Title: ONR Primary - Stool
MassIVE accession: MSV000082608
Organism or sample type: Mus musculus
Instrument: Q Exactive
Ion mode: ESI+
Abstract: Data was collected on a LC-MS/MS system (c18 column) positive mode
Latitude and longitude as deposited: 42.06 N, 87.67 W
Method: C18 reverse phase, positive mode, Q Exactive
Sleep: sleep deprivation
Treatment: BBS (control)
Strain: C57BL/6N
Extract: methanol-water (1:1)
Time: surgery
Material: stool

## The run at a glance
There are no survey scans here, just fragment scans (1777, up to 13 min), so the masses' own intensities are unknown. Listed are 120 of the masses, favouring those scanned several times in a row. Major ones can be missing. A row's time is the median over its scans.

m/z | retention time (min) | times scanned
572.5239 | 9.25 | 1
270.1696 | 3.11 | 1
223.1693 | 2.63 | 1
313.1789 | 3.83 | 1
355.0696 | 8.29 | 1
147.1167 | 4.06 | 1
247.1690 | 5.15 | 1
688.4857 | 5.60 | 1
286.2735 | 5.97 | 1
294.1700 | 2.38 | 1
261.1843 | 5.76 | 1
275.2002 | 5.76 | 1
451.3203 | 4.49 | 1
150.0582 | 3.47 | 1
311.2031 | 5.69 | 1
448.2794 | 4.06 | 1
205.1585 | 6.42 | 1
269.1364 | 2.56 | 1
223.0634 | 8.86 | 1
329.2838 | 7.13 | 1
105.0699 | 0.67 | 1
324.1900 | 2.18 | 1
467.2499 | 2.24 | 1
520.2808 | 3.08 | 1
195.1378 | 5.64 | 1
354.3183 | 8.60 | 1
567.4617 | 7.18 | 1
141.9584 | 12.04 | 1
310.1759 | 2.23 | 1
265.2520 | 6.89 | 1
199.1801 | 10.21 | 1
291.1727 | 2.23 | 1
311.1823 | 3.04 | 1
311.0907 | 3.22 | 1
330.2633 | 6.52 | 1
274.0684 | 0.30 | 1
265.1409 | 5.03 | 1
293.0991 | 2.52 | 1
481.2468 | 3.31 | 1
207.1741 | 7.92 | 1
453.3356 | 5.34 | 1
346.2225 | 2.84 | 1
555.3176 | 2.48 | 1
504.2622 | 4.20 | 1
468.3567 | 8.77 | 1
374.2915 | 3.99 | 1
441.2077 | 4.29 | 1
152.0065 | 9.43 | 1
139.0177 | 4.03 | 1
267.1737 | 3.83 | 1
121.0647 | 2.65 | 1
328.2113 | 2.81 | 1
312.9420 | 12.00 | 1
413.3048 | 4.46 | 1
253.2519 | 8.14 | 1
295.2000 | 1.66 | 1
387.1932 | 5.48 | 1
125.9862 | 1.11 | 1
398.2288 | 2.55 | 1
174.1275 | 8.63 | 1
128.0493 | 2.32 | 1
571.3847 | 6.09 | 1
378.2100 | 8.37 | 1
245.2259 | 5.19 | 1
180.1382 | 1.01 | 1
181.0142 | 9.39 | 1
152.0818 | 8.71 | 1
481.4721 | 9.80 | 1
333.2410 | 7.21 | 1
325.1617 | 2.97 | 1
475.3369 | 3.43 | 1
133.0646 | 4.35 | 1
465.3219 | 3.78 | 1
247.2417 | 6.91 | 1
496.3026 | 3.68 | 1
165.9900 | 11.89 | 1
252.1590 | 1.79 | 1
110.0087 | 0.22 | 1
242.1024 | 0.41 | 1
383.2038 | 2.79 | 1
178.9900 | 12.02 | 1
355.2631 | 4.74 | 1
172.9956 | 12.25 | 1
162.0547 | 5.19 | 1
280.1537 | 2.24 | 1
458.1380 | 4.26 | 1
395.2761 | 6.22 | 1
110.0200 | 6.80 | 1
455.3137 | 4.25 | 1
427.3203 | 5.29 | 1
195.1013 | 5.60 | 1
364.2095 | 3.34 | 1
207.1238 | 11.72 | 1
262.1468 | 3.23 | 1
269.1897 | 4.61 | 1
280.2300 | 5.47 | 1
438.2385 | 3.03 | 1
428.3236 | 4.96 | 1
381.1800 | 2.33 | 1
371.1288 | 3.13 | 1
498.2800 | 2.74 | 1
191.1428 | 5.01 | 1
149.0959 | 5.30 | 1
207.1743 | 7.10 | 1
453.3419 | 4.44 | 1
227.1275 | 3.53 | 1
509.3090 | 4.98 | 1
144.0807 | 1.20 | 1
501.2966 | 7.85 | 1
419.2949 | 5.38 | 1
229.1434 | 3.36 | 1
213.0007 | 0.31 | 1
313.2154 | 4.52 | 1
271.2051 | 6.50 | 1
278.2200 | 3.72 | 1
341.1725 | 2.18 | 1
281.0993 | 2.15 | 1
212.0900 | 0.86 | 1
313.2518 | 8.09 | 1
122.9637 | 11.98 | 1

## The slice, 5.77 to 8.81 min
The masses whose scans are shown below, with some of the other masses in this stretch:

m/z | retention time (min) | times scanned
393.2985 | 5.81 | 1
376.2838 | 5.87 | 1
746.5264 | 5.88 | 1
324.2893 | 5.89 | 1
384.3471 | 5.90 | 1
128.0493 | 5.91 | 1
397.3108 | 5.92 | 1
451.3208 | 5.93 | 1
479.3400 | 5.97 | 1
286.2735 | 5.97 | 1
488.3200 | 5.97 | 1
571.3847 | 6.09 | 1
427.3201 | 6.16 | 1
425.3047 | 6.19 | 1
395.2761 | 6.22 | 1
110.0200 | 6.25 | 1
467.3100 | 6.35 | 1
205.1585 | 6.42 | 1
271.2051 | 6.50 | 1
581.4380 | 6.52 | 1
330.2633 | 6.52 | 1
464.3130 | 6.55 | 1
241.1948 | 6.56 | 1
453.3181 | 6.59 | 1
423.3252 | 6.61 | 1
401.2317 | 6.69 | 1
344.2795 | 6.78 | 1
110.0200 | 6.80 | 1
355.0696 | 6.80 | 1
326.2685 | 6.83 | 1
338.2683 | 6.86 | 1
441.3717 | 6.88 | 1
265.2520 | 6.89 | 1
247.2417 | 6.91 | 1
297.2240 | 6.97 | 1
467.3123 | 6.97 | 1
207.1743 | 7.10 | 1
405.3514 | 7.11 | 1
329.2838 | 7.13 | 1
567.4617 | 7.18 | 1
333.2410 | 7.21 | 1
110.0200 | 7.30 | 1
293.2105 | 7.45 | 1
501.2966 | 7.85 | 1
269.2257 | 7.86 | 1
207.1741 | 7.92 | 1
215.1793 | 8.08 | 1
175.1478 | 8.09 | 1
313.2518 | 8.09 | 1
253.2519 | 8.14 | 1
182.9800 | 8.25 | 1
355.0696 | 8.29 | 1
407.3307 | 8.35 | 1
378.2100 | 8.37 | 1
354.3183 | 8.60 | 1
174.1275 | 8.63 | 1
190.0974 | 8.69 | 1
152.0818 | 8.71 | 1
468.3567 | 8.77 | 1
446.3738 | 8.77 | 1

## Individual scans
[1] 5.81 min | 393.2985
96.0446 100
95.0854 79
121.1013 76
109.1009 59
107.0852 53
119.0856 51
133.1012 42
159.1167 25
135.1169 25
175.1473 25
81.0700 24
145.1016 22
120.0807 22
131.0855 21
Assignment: Low-mass fragments fit 159.1167 C12H15+, 145.1016 C11H13+, 135.1169 C10H15+, 133.1012 C10H13+, 131.0855 C10H11+, 121.1013 C9H13+, 120.0807 C8H10N+, 119.0856 C9H11+, 109.1009 C8H13+, 107.0852 C8H11+, 96.0446 C5H6NO+, 95.0854 C7H11+, 81.0700 C6H9+. Often a marker: 120.0807 (phenylalanine immonium); isomers are possible.

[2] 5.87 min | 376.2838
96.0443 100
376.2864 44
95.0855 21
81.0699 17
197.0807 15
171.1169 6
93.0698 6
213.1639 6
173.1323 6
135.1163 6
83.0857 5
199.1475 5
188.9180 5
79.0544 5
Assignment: The ion is C23H38NO3+.
Peaks: 376.2864 precursor; 213.1639 C16H21+ loss of C7H17NO3; 199.1475 C15H19+ loss of C8H19NO3; 173.1323 C13H17+; 171.1169 C13H15+; 135.1163 C10H15+; 96.0443 C5H6NO+; 95.0855 C7H11+; 93.0698 C7H9+; 83.0857 C6H11+; 81.0699 C6H9+; 79.0544 C6H7+

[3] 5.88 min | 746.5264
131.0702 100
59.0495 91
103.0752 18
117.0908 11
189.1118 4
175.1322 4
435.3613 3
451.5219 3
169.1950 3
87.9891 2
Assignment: Likely formula C36H72O14 ([M+NH4]+, ion C36H76NO14+). Class: Organooxygen compounds.
Chance of each structure for C36H72O14 [M+NH4]+: CC(O)COC(C)COC(C)COC(C)COC(C)COC(C)COC(C)COC(C)COC(C)COC(C)COC(C)COCCC(=O)O: 0.16; none of these: 0.84
Peaks: 131.0702 C6H11O3+; 117.0908 C6H13O2+; 103.0752 C5H11O2+; 59.0495 C3H7O+

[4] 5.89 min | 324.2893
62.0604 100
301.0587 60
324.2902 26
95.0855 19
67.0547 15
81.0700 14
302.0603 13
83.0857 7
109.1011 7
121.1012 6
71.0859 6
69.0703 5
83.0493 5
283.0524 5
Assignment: N-acylethanolamine; NAE 18:2; C20H37NO2; [M+H]+. Double-bond position and branching are not determined.
Peaks: 324.2902 precursor; 121.1012 C9H13+; 109.1011 C8H13+; 95.0855 C7H11+; 83.0857 C6H11+; 83.0493 C5H7O+; 81.0700 C6H9+; 71.0859 C5H11+; 69.0703 C5H9+; 67.0547 C5H7+; 62.0604 C2H8NO+

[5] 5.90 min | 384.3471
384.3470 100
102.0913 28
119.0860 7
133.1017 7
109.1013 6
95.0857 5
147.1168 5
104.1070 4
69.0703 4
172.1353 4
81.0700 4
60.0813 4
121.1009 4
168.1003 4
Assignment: Tentative composition C23H46NO3+.
Peaks: 384.3470 precursor; 147.1168 C11H15+; 133.1017 C10H13+; 121.1009 C9H13+; 119.0860 C9H11+; 109.1013 C8H13+; 104.1070 C5H14NO+; 102.0913 C5H12NO+; 95.0857 C7H11+; 81.0700 C6H9+; 69.0703 C5H9+; 60.0813 C3H10N+

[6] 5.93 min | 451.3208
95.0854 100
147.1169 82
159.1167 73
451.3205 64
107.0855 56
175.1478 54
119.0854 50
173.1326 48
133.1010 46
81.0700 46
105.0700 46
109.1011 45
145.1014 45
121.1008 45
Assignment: Level 3: related to the [M+H-H2O]+ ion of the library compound, CC(=CCCC(C)C1CCC2(C)C3=CCC4C(C)(C)C(=O)CCC4(C)C3CCC12C)C(=O)O, with +O -H2 (+13.9793 Da). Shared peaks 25, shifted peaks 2. That gives C30H43O3+. Likely change: CH2 oxidized to a carbonyl. The link is tentative.
Peaks: 451.3205 precursor; 175.1478 C13H19+; 173.1326 C13H17+; 159.1167 C12H15+; 147.1169 C11H15+; 145.1014 C11H13+; 133.1010 C10H13+; 121.1008 C9H13+; 119.0854 C9H11+; 109.1011 C8H13+; 107.0855 C8H11+; 105.0700 C8H9+; 95.0854 C7H11+; 81.0700 C6H9+

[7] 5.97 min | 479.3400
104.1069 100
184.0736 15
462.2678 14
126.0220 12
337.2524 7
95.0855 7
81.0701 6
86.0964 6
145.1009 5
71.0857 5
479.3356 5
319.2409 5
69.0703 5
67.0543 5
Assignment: Low-mass fragments fit 145.1009 C11H13+, 104.1069 C5H14NO+, 95.0855 C7H11+, 86.0964 C5H12N+, 81.0701 C6H9+, 71.0857 C5H11+. Often a marker: 104.1069 (choline); isomers are possible.

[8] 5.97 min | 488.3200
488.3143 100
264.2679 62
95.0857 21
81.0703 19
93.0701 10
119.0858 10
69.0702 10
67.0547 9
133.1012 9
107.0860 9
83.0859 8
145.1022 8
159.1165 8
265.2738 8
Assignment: Low-mass fragments fit 159.1165 C12H15+, 133.1012 C10H13+, 119.0858 C9H11+, 107.0860 C8H11+, 95.0857 C7H11+, 93.0701 C7H9+, 83.0859 C6H11+, 81.0703 C6H9+, 69.0702 C5H9+, 67.0547 C5H7+. Ranked ion formulas (unconfirmed): C25H46NO8+ 0.38.

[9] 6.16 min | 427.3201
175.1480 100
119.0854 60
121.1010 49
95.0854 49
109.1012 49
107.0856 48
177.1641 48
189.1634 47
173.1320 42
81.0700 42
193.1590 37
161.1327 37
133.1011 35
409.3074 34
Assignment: Level 3: related to the [M+H]+ ion of 3-Hydroxy-11-ursen-28,13-olide, CC1CCC23CCC4(C)C5(C)CCC6C(C)(C)C(O)CCC6(C)C5C=CC4(OC2=O)C3C1C, with -C2H4 (-28.0313 Da). 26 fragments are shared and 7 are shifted. That gives C28H42O3 ([M+H]+). The scaffold is a hypothesis.
Peaks: 193.1590 C13H21O+; 189.1634 C14H21+; 177.1641 C13H21+; 175.1480 C13H19+; 173.1320 C13H17+; 161.1327 C12H17+; 133.1011 C10H13+; 121.1010 C9H13+; 119.0854 C9H11+; 109.1012 C8H13+; 107.0856 C8H11+; 95.0854 C7H11+; 81.0700 C6H9+

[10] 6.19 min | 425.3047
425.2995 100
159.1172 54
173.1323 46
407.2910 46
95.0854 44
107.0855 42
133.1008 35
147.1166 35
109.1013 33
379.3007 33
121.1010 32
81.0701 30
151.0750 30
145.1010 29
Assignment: Precursor loses CH2O2 to 379.3007. Low-mass fragments fit 173.1323 C13H17+, 159.1172 C12H15+, 147.1166 C11H15+, 145.1010 C11H13+, 133.1008 C10H13+, 121.1010 C9H13+, 109.1013 C8H13+, 107.0855 C8H11+, 95.0854 C7H11+, 81.0701 C6H9+.

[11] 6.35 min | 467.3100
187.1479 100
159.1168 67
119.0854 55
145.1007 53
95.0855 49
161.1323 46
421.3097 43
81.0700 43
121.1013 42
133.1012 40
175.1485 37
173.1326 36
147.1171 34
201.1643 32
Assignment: Low-mass fragments fit 173.1326 C13H17+, 161.1323 C12H17+, 159.1168 C12H15+, 147.1171 C11H15+, 145.1007 C11H13+, 133.1012 C10H13+, 121.1013 C9H13+, 119.0854 C9H11+, 95.0855 C7H11+, 81.0700 C6H9+. Ranked ion formulas (unconfirmed): C25H43N2O6+ 0.27.

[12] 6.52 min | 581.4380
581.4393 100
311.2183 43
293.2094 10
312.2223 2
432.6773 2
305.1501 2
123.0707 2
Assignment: Likely formula C32H62O7 ([M+Na]+, ion C32H62NaO7+).
Peaks: 581.4393 precursor; 311.2183 C16H32NaO4+; 293.2094 C16H30NaO3+

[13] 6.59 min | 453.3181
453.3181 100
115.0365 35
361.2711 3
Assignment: Likely formula C24H46O6 ([M+Na]+, ion C24H46NaO6+).
Peaks: 453.3181 precursor; 361.2711 C21H38NaO3+ loss of C3H8O3; 115.0365 C3H8NaO3+

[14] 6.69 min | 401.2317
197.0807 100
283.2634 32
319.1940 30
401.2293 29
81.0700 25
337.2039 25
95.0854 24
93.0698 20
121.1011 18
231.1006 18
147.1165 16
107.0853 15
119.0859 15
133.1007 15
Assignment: The ion is C24H33O5+.
Peaks: 401.2293 precursor; 231.1006 C14H15O3+ loss of C10H18O2; 197.0807 C10H13O4+; 147.1165 C11H15+; 133.1007 C10H13+; 121.1011 C9H13+; 119.0859 C9H11+; 107.0853 C8H11+; 95.0854 C7H11+; 93.0698 C7H9+; 81.0700 C6H9+

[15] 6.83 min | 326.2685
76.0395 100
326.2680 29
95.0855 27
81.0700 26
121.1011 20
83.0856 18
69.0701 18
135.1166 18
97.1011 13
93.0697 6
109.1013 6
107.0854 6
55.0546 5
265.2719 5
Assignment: The ion is C19H36NO3+.
Peaks: 326.2680 precursor; 135.1166 C10H15+ loss of C9H21NO3; 121.1011 C9H13+; 109.1013 C8H13+; 107.0854 C8H11+; 97.1011 C7H13+; 95.0855 C7H11+; 93.0697 C7H9+; 83.0856 C6H11+; 81.0700 C6H9+; 76.0395 C2H6NO2+; 69.0701 C5H9+; 55.0546 C4H7+

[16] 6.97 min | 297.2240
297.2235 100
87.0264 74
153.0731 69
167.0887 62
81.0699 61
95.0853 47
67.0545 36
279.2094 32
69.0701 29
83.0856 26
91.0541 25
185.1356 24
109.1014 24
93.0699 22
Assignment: Formula only (level 4): C18H32OS, [M+H]+.
Peaks: 297.2235 precursor; 185.1356 C11H21S+ loss of C7H12O; 167.0887 C10H15S+ loss of C8H18O; 153.0731 C9H13S+ loss of C9H20O; 109.1014 C8H13+ loss of C10H20OS; 95.0853 C7H11+; 93.0699 C7H9+; 91.0541 C7H7+; 87.0264 C4H7S+; 83.0856 C6H11+; 81.0699 C6H9+; 69.0701 C5H9+; 67.0545 C5H7+

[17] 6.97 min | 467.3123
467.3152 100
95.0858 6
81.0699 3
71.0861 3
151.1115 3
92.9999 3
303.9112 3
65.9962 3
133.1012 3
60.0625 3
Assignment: Tentative composition C28H44NaO4+. Another ion of the same compound would help confirm this.
Peaks: 467.3152 precursor; 151.1115 C10H15O+; 133.1012 C10H13+; 95.0858 C7H11+; 81.0699 C6H9+; 71.0861 C5H11+

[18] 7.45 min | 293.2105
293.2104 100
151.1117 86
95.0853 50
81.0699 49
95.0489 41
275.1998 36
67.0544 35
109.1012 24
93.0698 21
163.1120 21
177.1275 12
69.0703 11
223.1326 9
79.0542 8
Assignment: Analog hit: FA 17:2;O | [M+H-H2O]+ | delta +27.9949 | +CO. 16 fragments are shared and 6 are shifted. Ion formula C18H29O3+. The formula is firmer than the structure.
Peaks: 293.2104 precursor; 223.1326 C13H19O3+ loss of C5H10; 177.1275 C12H17O+ loss of C6H12O2; 163.1120 C11H15O+ loss of C7H14O2; 151.1117 C10H15O+ loss of C8H14O2; 109.1012 C8H13+ loss of C10H16O3; 95.0853 C7H11+ loss of C11H18O3; 95.0489 C6H7O+ loss of C12H22O2; 93.0698 C7H9+; 81.0699 C6H9+; 79.0542 C6H7+; 69.0703 C5H9+; 67.0544 C5H7+

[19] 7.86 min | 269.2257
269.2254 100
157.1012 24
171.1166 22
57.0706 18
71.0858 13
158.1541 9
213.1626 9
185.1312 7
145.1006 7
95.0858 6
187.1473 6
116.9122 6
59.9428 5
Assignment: The ion is C20H29+.
Peaks: 269.2254 precursor; 187.1473 C14H19+ loss of C6H10; 171.1166 C13H15+ loss of C7H14; 157.1012 C12H13+ loss of C8H16; 145.1006 C11H13+ loss of C9H16; 95.0858 C7H11+ loss of C13H18; 71.0858 C5H11+ loss of C15H18; 57.0706 C4H9+

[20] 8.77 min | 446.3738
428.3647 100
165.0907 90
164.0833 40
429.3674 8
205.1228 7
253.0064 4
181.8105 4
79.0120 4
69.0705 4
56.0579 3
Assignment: Formula only (level 4): C27H47N3O2, [M+H]+.
Peaks: 428.3647 C27H46N3O+ loss of H2O; 205.1228 C13H17O2+; 165.0907 C10H13O2+; 164.0833 C10H12O2+•

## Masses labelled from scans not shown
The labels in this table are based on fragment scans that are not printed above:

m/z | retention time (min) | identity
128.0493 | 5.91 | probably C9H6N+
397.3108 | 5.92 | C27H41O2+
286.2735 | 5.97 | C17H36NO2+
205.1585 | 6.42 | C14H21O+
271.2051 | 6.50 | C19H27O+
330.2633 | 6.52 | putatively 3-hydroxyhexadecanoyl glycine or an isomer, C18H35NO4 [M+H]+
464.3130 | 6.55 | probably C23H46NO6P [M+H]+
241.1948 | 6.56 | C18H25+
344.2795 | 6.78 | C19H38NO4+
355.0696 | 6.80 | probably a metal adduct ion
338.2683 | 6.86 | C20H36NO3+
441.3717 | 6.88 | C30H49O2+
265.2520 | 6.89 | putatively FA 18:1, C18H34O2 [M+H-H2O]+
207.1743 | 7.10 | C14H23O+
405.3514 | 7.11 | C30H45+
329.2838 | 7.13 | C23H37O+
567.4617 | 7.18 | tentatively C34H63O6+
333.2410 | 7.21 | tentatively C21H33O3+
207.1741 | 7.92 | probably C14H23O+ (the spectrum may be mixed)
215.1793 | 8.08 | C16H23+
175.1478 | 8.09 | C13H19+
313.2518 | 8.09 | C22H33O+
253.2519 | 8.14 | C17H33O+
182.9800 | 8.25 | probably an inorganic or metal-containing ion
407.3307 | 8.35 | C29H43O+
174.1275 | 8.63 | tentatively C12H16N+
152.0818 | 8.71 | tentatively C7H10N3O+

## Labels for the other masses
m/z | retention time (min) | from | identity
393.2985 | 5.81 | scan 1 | not assigned
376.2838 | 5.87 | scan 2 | C23H38NO3+
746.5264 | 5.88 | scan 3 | probably C36H72O14 [M+NH4]+
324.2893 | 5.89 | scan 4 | NAE 18:2, C20H37NO2 [M+H]+
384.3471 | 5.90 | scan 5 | tentatively C23H46NO3+
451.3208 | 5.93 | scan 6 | C30H43O3+
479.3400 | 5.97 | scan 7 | not assigned
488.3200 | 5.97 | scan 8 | not assigned
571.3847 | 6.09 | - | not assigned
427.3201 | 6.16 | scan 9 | probably C28H42O3 [M+H]+
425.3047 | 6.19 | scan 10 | not assigned
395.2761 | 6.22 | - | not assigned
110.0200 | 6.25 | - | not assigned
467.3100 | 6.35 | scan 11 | not assigned
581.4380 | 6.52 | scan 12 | probably C32H62O7 [M+Na]+
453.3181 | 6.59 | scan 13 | probably C24H46O6 [M+Na]+
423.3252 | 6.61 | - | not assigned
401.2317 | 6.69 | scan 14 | C24H33O5+
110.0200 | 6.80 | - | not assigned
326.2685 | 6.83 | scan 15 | C19H36NO3+
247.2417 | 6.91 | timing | probably [M+H-2H2O]+ of the molecule that gives 265.2520 (putatively FA 18:1)
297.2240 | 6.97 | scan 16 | probably C18H32OS [M+H]+
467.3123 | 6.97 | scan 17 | tentatively C28H44NaO4+
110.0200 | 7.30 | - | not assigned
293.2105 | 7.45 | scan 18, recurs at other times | C18H29O3+ (perhaps background, or a peak's tail)
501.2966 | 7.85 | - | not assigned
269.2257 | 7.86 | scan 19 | C20H29+
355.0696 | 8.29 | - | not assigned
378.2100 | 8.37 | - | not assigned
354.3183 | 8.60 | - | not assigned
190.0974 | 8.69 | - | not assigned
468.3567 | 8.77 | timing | probably [M+Na]+ of the molecule that gives 446.3738 (C27H47N3O2)
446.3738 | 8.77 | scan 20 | probably C27H47N3O2 [M+H]+

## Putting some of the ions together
- At 6.89 min, 2 masses probably come from one molecule, putatively FA 18:1 (C18H34O2): 265.2520 [M+H-H2O]+ and 247.2417 [M+H-2H2O]+.
- At 8.77 min, 2 masses probably come from one molecule, C27H47N3O2: 446.3738 [M+H]+ and 468.3567 [M+Na]+.